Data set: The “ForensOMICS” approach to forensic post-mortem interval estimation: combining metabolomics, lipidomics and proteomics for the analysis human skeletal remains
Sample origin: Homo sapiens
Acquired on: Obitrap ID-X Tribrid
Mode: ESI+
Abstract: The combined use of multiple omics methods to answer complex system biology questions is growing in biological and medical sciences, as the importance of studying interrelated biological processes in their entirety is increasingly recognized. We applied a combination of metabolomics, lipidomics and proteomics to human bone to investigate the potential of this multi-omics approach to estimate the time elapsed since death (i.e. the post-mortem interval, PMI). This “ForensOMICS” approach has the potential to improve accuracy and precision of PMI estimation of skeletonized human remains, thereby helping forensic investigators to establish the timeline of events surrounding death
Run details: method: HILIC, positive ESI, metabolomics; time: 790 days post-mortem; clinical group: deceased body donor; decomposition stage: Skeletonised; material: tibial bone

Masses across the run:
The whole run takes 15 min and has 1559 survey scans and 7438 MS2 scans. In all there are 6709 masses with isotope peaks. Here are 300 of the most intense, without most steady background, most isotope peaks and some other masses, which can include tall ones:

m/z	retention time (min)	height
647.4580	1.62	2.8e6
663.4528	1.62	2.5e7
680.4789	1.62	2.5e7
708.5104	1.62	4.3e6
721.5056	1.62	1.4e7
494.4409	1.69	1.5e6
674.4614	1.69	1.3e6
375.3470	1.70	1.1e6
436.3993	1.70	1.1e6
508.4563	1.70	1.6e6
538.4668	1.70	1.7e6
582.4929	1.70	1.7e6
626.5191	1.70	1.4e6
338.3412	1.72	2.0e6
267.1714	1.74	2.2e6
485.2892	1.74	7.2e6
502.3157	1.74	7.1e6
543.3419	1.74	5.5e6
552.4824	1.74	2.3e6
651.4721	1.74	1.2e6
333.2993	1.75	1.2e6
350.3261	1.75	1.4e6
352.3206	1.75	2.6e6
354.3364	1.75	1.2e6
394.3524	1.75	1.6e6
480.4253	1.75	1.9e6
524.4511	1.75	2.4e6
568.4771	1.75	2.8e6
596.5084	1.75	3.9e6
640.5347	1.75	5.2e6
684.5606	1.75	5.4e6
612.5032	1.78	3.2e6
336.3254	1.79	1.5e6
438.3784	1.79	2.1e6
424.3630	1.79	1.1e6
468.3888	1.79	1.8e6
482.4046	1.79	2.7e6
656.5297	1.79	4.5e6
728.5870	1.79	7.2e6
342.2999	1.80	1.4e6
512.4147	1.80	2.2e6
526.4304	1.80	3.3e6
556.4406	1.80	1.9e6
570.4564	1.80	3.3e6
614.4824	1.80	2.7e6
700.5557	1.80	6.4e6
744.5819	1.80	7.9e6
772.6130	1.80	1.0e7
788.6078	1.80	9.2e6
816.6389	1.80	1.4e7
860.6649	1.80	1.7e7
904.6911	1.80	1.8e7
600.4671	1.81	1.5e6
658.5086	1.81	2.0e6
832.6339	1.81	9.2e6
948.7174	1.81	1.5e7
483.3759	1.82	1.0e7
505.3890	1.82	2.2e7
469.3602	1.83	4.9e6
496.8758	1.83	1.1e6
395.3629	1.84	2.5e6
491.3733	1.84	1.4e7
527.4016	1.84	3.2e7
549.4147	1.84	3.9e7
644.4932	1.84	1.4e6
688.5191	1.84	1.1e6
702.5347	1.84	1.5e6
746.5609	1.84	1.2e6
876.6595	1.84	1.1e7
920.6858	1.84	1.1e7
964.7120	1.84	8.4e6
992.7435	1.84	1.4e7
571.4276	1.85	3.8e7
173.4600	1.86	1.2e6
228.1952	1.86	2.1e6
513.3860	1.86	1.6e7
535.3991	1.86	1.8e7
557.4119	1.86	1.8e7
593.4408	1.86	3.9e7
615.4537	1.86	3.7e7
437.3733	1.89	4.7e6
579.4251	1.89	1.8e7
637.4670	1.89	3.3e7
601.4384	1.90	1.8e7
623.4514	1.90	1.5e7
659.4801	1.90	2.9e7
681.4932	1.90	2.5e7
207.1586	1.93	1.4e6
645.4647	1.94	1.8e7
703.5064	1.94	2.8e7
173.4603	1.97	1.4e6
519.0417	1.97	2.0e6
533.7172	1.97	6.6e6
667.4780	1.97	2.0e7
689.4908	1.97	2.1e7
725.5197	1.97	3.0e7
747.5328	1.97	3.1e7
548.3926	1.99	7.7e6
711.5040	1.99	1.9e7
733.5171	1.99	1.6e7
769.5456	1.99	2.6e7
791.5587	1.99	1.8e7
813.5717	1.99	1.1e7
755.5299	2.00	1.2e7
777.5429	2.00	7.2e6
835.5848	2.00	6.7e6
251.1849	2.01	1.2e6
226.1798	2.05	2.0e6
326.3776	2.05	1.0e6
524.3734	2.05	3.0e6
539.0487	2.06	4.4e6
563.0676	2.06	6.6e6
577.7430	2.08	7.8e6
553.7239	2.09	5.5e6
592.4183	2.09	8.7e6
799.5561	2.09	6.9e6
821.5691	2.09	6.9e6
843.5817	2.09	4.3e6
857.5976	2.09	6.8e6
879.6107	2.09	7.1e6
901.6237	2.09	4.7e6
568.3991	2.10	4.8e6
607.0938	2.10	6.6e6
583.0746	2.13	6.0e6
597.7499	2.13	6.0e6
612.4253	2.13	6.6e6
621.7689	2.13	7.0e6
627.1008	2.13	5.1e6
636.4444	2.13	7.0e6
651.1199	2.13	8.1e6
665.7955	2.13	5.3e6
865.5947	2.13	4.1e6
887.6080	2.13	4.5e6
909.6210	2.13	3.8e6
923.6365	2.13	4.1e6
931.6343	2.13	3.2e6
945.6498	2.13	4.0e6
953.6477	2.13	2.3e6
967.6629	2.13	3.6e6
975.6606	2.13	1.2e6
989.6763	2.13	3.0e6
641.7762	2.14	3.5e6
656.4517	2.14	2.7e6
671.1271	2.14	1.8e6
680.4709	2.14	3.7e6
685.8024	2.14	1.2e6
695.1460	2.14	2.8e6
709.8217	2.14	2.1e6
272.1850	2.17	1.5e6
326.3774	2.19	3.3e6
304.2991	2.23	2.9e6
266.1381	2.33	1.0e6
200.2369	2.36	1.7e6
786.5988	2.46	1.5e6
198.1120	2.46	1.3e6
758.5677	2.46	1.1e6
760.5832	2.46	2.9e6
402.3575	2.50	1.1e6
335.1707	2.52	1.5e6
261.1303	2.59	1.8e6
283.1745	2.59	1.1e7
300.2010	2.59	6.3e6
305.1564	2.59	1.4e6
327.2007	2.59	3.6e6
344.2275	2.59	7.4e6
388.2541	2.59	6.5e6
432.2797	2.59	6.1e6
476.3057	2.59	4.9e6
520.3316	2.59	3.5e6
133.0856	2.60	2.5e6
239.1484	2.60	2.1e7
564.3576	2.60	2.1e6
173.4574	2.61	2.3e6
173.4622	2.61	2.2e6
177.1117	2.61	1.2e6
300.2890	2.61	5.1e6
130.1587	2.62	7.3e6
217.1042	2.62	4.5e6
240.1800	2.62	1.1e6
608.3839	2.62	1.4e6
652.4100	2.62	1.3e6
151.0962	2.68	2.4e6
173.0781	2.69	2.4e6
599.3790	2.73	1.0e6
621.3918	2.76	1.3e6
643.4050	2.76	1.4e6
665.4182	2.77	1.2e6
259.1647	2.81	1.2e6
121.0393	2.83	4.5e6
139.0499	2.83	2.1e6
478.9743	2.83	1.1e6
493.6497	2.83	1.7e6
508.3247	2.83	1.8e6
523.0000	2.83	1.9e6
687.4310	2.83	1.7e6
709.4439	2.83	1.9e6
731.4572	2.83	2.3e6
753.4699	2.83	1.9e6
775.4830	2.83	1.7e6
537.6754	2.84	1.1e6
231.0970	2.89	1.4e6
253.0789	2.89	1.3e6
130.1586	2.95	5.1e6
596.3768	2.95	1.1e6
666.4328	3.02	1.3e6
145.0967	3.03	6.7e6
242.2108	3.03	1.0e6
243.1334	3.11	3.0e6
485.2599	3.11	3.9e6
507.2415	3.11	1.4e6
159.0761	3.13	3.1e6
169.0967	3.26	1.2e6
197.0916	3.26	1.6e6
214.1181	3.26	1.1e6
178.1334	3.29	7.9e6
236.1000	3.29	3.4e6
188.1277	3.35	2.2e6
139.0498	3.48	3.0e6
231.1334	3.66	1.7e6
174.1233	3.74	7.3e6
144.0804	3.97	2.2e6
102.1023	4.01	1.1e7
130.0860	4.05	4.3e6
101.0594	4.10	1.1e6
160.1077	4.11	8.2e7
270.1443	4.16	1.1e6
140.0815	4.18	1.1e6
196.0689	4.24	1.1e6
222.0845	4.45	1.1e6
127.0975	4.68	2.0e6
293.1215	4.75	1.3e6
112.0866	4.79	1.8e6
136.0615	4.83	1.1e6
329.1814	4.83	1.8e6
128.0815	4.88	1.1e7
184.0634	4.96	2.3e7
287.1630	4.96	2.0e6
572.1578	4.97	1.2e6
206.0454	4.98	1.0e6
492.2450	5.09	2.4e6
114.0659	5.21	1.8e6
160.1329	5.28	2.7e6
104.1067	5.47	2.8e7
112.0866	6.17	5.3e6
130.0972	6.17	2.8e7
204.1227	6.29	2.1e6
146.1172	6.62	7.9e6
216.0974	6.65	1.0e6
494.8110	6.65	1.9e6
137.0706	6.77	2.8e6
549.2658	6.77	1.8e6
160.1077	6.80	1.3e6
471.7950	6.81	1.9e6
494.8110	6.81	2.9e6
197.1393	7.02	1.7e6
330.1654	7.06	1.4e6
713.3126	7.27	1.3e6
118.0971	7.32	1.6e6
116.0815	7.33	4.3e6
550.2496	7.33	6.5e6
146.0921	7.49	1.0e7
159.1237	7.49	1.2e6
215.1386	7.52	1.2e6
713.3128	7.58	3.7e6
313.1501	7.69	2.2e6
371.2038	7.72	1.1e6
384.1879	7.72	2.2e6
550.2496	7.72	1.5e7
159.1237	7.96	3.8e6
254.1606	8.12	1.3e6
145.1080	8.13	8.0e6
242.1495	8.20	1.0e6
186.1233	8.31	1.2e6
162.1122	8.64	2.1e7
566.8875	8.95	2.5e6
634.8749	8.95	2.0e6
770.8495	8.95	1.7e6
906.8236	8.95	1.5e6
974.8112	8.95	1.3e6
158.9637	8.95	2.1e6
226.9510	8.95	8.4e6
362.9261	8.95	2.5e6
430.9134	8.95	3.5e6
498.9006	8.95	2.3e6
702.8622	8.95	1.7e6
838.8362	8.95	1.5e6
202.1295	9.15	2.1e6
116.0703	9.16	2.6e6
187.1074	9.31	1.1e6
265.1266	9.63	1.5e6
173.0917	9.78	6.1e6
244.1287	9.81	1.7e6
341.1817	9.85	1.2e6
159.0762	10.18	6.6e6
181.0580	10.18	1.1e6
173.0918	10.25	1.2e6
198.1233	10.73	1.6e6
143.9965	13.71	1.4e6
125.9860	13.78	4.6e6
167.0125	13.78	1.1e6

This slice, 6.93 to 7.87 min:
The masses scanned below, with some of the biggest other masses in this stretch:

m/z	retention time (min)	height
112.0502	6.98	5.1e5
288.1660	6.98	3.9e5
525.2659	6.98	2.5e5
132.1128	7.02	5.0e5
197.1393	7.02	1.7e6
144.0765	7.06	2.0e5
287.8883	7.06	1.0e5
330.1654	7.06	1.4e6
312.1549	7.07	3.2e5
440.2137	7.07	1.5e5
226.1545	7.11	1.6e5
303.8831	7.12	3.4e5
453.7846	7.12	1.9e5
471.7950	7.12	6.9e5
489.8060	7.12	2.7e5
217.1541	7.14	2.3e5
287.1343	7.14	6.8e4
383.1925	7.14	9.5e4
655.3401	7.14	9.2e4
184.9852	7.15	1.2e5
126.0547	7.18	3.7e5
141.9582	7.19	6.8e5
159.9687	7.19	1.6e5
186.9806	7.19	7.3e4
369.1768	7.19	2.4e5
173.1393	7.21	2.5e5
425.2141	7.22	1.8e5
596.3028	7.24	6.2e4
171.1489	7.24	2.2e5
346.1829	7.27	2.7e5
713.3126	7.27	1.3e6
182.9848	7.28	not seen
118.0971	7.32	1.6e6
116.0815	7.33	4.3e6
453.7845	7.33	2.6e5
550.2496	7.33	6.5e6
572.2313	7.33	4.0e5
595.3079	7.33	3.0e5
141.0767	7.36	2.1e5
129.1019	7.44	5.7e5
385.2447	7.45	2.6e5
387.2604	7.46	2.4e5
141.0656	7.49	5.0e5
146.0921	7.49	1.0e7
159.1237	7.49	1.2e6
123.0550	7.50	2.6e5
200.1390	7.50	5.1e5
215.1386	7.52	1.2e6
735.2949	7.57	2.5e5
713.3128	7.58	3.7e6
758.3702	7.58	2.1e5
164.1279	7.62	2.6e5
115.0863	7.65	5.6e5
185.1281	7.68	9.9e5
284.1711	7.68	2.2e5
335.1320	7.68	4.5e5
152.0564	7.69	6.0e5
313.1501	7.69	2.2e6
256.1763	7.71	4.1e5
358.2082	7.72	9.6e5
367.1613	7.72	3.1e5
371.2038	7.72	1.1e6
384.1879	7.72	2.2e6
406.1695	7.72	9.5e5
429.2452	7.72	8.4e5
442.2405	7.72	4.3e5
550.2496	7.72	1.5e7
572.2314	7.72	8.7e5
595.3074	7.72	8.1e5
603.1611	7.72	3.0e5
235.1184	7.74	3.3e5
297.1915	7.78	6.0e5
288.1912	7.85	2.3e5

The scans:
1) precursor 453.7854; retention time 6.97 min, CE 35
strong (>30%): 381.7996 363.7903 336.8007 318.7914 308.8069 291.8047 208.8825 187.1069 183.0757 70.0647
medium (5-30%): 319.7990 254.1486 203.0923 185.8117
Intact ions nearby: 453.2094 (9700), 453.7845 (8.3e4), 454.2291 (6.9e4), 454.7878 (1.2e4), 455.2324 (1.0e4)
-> Reads as inorganic or metal-containing ion. The spectrum may be mixed.

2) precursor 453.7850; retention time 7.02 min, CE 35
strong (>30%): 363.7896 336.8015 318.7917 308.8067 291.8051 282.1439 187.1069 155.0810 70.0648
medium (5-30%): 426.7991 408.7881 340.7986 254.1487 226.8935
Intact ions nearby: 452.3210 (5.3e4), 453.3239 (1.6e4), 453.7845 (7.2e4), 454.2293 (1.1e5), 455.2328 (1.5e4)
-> Reads as inorganic or metal-containing ion. The spectrum may be mixed.

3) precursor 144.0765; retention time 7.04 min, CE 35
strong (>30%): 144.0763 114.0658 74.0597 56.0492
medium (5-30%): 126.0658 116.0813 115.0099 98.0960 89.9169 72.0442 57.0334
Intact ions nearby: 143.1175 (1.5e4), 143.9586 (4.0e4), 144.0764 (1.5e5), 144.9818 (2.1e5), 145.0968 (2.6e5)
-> Likely formula C5H9N3O2 ([M+H]+, ion C5H10N3O2+).
Annotated peaks:
  56.0492 C3H6N+
  57.0334 C3H5O+
  72.0442 C3H6NO+
  74.0597 C3H8NO+
  114.0658 C4H8N3O+
  116.0813 C4H10N3O+
  126.0658 C5H8N3O+
  144.0763 C5H10N3O2+ (precursor)

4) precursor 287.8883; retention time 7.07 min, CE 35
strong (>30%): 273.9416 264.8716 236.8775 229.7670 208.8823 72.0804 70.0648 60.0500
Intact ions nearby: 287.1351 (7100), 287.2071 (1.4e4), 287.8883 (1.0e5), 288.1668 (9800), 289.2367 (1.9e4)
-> Reads as inorganic or metal-containing ion.

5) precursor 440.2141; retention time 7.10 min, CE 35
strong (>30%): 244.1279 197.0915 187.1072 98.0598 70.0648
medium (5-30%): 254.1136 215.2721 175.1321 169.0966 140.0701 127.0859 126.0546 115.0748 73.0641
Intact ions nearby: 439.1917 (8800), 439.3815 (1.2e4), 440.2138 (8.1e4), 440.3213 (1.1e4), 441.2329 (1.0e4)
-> No annotation.

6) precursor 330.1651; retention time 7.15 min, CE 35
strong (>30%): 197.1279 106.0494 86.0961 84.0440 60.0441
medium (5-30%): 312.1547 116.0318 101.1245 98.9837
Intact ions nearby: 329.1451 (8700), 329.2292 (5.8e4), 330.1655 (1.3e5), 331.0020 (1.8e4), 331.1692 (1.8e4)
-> Composition C14H24N3O6+; not identified further.
Annotated peaks:
  60.0441 C2H6NO+
  84.0440 C4H6NO+
  86.0961 C5H12N+
  106.0494 C3H8NO3+
  197.1279 C10H17N2O2+
  312.1547 C14H22N3O5+

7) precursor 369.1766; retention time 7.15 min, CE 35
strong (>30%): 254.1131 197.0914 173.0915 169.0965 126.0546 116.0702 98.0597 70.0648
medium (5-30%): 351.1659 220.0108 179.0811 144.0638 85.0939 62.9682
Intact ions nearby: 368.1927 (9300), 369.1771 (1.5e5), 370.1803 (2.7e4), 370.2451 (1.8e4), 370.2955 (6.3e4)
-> Likely formula C16H24N4O6 ([M+H]+, ion C16H25N4O6+).
Annotated peaks:
  70.0648 C4H8N+
  98.0597 C5H8NO+
  116.0702 C5H10NO2+
  126.0546 C6H8NO2+
  169.0965 C8H13N2O2+
  173.0915 C7H13N2O3+
  179.0811 C9H11N2O2+
  197.0914 C9H13N2O3+
  254.1131 C11H16N3O4+
  351.1659 C16H23N4O5+
Structure candidates for C16H24N4O6 [M+H]+, most likely first:
  0.22 CC(NC(=O)C1CCCN1C=O)C(=O)NCC(=O)N1CCCC1C(=O)O (in silico)
  0.78 not listed

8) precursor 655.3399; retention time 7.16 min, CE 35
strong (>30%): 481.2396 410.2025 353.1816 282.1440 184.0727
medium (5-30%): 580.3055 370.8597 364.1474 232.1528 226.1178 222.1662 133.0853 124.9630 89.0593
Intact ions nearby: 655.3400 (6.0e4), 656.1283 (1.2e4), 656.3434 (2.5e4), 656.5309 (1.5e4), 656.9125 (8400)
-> No confident match or formula.

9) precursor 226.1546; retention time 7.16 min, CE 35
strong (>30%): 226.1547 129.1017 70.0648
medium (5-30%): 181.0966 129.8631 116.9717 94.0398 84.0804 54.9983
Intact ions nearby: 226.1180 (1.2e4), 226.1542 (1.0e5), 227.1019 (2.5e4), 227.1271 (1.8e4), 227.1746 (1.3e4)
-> Composition C11H20N3O2+; not identified further.
Annotated peaks:
  70.0648 C4H8N+
  84.0804 C5H10N+
  94.0398 C4H4N3+
  129.1017 C6H13N2O+
  181.0966 C9H13N2O2+
  226.1547 C11H20N3O2+ (precursor)
Structure candidates for C11H19N3O2 [M+H]+, most likely first:
  0.15 N-(2-oxoazepan-3-yl)pyrrolidine-2-carboxamide, O=C(NC1CCCCNC1=O)C1CCCN1
  0.85 not listed

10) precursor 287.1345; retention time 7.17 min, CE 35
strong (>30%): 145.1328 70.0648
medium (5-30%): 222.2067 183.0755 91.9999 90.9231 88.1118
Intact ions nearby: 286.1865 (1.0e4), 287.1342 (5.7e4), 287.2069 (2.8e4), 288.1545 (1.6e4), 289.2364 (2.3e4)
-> Composition C11H19N4O5+; not identified further. This ion alone may not settle the call.
Annotated peaks:
  70.0648 C4H8N+
  88.1118 C5H14N+
  145.1328 C7H17N2O+
  183.0755 C8H11N2O3+

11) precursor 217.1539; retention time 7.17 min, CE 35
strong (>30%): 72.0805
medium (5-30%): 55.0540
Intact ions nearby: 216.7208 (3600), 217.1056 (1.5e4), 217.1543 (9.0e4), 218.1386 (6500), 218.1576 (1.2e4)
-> Best ion formula, uncertain: C10H21N2O3+.
Annotated peaks:
  55.0540 C4H7+
  72.0805 C4H10N+
Structure candidates for C10H20N2O3 [M+H]+, most likely first:
  0.18 Valylvaline, CC(C)C(N)C(=O)NC(C(=O)O)C(C)C
  0.82 not listed

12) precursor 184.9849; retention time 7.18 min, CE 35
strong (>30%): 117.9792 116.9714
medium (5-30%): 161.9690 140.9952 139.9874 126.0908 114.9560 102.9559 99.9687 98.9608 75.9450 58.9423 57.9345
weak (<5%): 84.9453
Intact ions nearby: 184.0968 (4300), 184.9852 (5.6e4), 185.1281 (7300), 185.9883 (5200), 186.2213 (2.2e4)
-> Reads as inorganic or metal-containing ion.

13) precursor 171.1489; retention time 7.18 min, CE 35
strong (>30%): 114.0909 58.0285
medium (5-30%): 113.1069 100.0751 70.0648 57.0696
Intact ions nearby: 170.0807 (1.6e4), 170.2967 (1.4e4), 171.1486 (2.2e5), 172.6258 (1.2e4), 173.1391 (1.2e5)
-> Likely formula C9H18N2O ([M+H]+, ion C9H19N2O+).
Annotated peaks:
  57.0696 C4H9+
  58.0285 C2H4NO+
  70.0648 C4H8N+
  100.0751 C5H10NO+
  113.1069 C6H13N2+
  114.0909 C6H12NO+

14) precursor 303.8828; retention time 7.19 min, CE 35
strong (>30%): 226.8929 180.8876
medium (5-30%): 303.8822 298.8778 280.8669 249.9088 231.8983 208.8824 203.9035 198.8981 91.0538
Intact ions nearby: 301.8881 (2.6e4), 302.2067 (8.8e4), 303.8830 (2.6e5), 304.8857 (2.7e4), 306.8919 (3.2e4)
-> Reads as inorganic or metal-containing ion.

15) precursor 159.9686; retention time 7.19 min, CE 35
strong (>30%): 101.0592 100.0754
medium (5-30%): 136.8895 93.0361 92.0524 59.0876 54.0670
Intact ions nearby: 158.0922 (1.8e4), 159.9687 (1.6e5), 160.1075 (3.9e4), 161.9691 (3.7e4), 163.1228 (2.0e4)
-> Unassigned.

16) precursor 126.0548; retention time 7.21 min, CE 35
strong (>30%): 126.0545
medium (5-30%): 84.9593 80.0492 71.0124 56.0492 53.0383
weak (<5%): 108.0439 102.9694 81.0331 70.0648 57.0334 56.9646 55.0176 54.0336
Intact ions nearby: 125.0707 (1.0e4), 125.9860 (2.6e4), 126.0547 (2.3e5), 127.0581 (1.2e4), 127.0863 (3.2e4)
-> Likely formula C6H7NO2 ([M+H]+, ion C6H8NO2+).
Annotated peaks:
  53.0383 C4H5+
  54.0336 C3H4N+
  55.0176 C3H3O+
  56.0492 C3H6N+
  57.0334 C3H5O+
  70.0648 C4H8N+
  71.0124 C3H3O2+
  80.0492 C5H6N+
  81.0331 C5H5O+
  108.0439 C6H6NO+
  126.0545 C6H8NO2+ (precursor)
Structure candidates for C6H7NO2 [M+H]+, most likely first:
  0.09 7-methyl-4H-1,4-oxazepin-5-one, CC1=CC(=O)NC=CO1
  0.06 2-methyl-4H-1,4-oxazepin-5-one, CC1=CNC(=O)C=CO1
  0.04 Cc1occc(=O)c1N (in silico)
  0.03 2-methyl-1,4-oxazepin-6-ol, CC1=CN=CC(O)=CO1
  0.03 Cc1c(N)occc1=O (in silico)
  0.75 not listed

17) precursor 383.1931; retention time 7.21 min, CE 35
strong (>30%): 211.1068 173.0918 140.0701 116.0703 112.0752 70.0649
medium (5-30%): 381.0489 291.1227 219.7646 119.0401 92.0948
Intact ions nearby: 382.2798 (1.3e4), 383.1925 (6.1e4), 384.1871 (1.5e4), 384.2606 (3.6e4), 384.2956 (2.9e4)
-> Not annotated.

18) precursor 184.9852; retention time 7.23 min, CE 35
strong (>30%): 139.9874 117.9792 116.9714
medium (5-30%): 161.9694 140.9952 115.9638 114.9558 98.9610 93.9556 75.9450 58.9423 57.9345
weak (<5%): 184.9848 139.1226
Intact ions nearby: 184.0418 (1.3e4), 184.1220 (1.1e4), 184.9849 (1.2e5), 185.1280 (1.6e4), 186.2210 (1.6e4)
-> Reads as inorganic or metal-containing ion.

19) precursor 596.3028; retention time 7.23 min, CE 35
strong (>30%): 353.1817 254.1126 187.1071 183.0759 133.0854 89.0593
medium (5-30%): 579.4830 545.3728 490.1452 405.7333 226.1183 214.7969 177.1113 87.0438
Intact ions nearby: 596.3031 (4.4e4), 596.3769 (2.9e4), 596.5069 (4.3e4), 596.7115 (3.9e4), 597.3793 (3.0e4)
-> Unknown. The spectrum may be mixed.

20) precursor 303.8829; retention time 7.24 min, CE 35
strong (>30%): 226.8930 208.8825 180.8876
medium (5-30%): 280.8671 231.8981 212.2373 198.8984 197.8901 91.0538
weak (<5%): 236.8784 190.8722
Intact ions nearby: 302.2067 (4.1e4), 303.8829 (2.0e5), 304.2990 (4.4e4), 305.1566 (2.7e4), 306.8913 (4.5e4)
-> Reads as inorganic or metal-containing ion.

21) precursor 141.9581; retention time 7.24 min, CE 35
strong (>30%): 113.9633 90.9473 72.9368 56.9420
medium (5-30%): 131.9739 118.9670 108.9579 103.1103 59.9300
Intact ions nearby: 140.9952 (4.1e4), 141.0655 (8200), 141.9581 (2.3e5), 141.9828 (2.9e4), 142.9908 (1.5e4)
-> Reads as inorganic or metal-containing ion.

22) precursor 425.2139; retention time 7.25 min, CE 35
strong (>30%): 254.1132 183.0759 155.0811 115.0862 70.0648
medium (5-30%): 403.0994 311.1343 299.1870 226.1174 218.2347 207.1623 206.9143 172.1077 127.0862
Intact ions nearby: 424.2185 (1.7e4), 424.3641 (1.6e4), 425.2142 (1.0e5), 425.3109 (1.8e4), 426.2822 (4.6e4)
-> Likely formula C18H28N6O6 ([M+H]+, ion C18H29N6O6+).
Annotated peaks:
  70.0648 C4H8N+
  115.0862 C5H11N2O+
  127.0862 C6H11N2O+
  155.0811 C7H11N2O2+
  172.1077 C7H14N3O2+
  183.0759 C8H11N2O3+
  226.1174 C10H16N3O3+
  254.1132 C11H16N3O4+
  311.1343 C13H19N4O5+

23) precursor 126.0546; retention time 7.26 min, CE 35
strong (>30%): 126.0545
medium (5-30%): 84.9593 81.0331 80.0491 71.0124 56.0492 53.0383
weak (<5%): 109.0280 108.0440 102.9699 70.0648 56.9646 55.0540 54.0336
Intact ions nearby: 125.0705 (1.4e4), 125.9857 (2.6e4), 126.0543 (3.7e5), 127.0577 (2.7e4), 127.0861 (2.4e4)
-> Likely formula C6H7NO2 ([M+H]+, ion C6H8NO2+).
Annotated peaks:
  53.0383 C4H5+
  54.0336 C3H4N+
  55.0540 C4H7+
  56.0492 C3H6N+
  70.0648 C4H8N+
  71.0124 C3H3O2+
  80.0491 C5H6N+
  81.0331 C5H5O+
  108.0440 C6H6NO+
  109.0280 C6H5O2+
  126.0545 C6H8NO2+ (precursor)
Structure candidates for C6H7NO2 [M+H]+, most likely first:
  0.09 7-methyl-4H-1,4-oxazepin-5-one, CC1=CC(=O)NC=CO1
  0.06 2-methyl-4H-1,4-oxazepin-5-one, CC1=CNC(=O)C=CO1
  0.04 Cc1occc(=O)c1N (in silico)
  0.03 2-methyl-1,4-oxazepin-6-ol, CC1=CN=CC(O)=CO1
  0.03 Cc1c(N)occc1=O (in silico)
  0.75 not listed

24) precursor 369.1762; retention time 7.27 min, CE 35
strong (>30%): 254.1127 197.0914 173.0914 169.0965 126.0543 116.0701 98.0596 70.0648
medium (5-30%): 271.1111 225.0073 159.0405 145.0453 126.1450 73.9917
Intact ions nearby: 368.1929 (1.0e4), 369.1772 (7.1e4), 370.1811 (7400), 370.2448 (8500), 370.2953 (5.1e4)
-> Likely formula C16H24N4O6 ([M+H]+, ion C16H25N4O6+).
Annotated peaks:
  70.0648 C4H8N+
  98.0596 C5H8NO+
  116.0701 C5H10NO2+
  126.0543 C6H8NO2+
  169.0965 C8H13N2O2+
  173.0914 C7H13N2O3+
  197.0914 C9H13N2O3+
  254.1127 C11H16N3O4+
Structure candidates for C16H24N4O6 [M+H]+, most likely first:
  0.22 CC(NC(=O)C1CCCN1C=O)C(=O)NCC(=O)N1CCCC1C(=O)O (in silico)
  0.78 not listed

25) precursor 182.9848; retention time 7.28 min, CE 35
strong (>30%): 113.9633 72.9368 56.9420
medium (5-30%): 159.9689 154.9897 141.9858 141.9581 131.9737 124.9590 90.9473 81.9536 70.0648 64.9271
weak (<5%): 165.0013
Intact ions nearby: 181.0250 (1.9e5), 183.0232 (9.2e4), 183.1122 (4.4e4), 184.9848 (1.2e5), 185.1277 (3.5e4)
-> Reads as inorganic or metal-containing ion.

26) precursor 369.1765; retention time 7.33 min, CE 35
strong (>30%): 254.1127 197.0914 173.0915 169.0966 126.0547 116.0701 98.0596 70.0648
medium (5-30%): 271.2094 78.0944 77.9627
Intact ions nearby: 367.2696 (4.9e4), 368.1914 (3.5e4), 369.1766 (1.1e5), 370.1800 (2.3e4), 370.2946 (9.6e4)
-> Likely formula C16H24N4O6 ([M+H]+, ion C16H25N4O6+).
Annotated peaks:
  70.0648 C4H8N+
  98.0596 C5H8NO+
  116.0701 C5H10NO2+
  126.0547 C6H8NO2+
  169.0966 C8H13N2O2+
  173.0915 C7H13N2O3+
  197.0914 C9H13N2O3+
  254.1127 C11H16N3O4+
Structure candidates for C16H24N4O6 [M+H]+, most likely first:
  0.22 CC(NC(=O)C1CCCN1C=O)C(=O)NCC(=O)N1CCCC1C(=O)O (in silico)
  0.78 not listed

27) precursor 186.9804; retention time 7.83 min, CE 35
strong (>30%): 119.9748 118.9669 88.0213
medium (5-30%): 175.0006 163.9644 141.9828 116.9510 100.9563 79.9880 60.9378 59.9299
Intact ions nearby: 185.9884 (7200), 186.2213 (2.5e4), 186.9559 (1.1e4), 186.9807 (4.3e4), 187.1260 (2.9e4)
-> Reads as inorganic or metal-containing ion. The spectrum may be mixed.

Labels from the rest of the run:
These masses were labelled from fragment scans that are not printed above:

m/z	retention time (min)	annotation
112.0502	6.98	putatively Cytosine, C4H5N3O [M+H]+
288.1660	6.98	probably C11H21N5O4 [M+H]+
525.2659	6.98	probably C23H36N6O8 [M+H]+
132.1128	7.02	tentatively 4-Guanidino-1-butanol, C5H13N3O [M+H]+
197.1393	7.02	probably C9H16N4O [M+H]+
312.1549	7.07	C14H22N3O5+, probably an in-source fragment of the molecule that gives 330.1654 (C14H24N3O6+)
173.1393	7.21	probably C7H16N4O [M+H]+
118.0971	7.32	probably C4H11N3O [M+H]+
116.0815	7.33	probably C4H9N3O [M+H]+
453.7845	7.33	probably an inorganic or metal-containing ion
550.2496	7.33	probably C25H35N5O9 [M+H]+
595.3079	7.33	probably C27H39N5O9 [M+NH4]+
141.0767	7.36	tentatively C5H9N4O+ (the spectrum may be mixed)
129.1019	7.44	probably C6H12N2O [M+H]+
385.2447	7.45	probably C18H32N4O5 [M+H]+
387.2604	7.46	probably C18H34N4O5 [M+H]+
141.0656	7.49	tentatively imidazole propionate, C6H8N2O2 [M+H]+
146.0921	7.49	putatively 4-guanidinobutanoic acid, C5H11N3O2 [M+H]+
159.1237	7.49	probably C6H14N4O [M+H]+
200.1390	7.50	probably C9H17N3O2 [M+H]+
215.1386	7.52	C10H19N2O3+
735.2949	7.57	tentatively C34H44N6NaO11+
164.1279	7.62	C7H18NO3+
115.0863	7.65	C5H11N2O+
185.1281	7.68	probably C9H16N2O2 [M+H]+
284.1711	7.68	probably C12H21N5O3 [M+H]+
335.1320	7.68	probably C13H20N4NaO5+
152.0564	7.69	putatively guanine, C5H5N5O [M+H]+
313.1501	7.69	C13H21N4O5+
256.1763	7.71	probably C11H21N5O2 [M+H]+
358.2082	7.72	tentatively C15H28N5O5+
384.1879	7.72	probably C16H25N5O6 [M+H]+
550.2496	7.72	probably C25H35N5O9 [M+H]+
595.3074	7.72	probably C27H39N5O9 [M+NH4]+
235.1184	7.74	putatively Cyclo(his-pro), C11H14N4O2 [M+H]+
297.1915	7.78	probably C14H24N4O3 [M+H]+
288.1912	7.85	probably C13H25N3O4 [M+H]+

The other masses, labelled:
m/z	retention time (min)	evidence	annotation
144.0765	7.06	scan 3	probably C5H9N3O2 [M+H]+
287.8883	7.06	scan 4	probably an inorganic or metal-containing ion
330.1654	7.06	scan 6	C14H24N3O6+
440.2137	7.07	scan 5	unknown
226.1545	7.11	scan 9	C11H20N3O2+
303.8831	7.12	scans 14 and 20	probably an inorganic or metal-containing ion
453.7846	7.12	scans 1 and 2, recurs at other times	probably an inorganic or metal-containing ion (perhaps background, or a peak's tail)
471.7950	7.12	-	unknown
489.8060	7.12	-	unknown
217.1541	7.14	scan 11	tentatively C10H21N2O3+
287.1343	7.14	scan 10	probably C11H19N4O5+
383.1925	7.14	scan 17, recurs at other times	unknown (perhaps background, or a peak's tail)
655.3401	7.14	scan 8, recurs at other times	unknown (perhaps background, or a peak's tail)
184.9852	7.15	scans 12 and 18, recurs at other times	probably an inorganic or metal-containing ion (perhaps background, or a peak's tail)
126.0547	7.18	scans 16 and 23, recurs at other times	probably C6H7NO2 [M+H]+ (perhaps background, or a peak's tail)
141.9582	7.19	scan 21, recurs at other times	probably an inorganic or metal-containing ion (perhaps background, or a peak's tail)
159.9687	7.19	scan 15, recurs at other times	unknown (perhaps background, or a peak's tail)
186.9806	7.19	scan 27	probably an inorganic or metal-containing ion
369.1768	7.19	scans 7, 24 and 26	probably C16H24N4O6 [M+H]+
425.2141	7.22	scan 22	probably C18H28N6O6 [M+H]+
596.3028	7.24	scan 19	unknown
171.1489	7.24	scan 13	probably C9H18N2O [M+H]+
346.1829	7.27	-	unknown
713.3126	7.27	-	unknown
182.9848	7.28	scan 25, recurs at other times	probably an inorganic or metal-containing ion (not in the survey scan, so doubtful) (perhaps background, or a peak's tail)
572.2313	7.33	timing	probably [M+Na]+ of the molecule that gives 550.2496 (C25H35N5O9)
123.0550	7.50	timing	probably [M+H-H2O]+ of the molecule that gives 141.0656 (tentatively imidazole propionate)
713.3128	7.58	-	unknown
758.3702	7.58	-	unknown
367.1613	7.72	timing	probably [M+H-NH3]+ of the molecule that gives 384.1879 (C16H25N5O6)
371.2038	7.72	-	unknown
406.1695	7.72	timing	probably [M+Na]+ of the molecule that gives 384.1879 (C16H25N5O6)
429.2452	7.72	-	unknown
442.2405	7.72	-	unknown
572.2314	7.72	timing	probably [M+Na]+ of the molecule that gives 550.2496 (C25H35N5O9)
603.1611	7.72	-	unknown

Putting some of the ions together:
- At 7.33 min, 2 masses probably come from one molecule, C25H35N5O9: 550.2496 [M+H]+ and 572.2313 [M+Na]+.
- At 7.49 min, 2 masses probably come from one molecule, tentatively imidazole propionate (C6H8N2O2): 141.0656 [M+H]+ and 123.0550 [M+H-H2O]+.
- At 7.72 min, 2 masses probably come from one molecule, C25H35N5O9: 550.2496 [M+H]+ and 572.2314 [M+Na]+.
- At 7.72 min, 3 masses probably come from one molecule, C16H25N5O6: 384.1879 [M+H]+, 406.1695 [M+Na]+ and 367.1613 [M+H-NH3]+.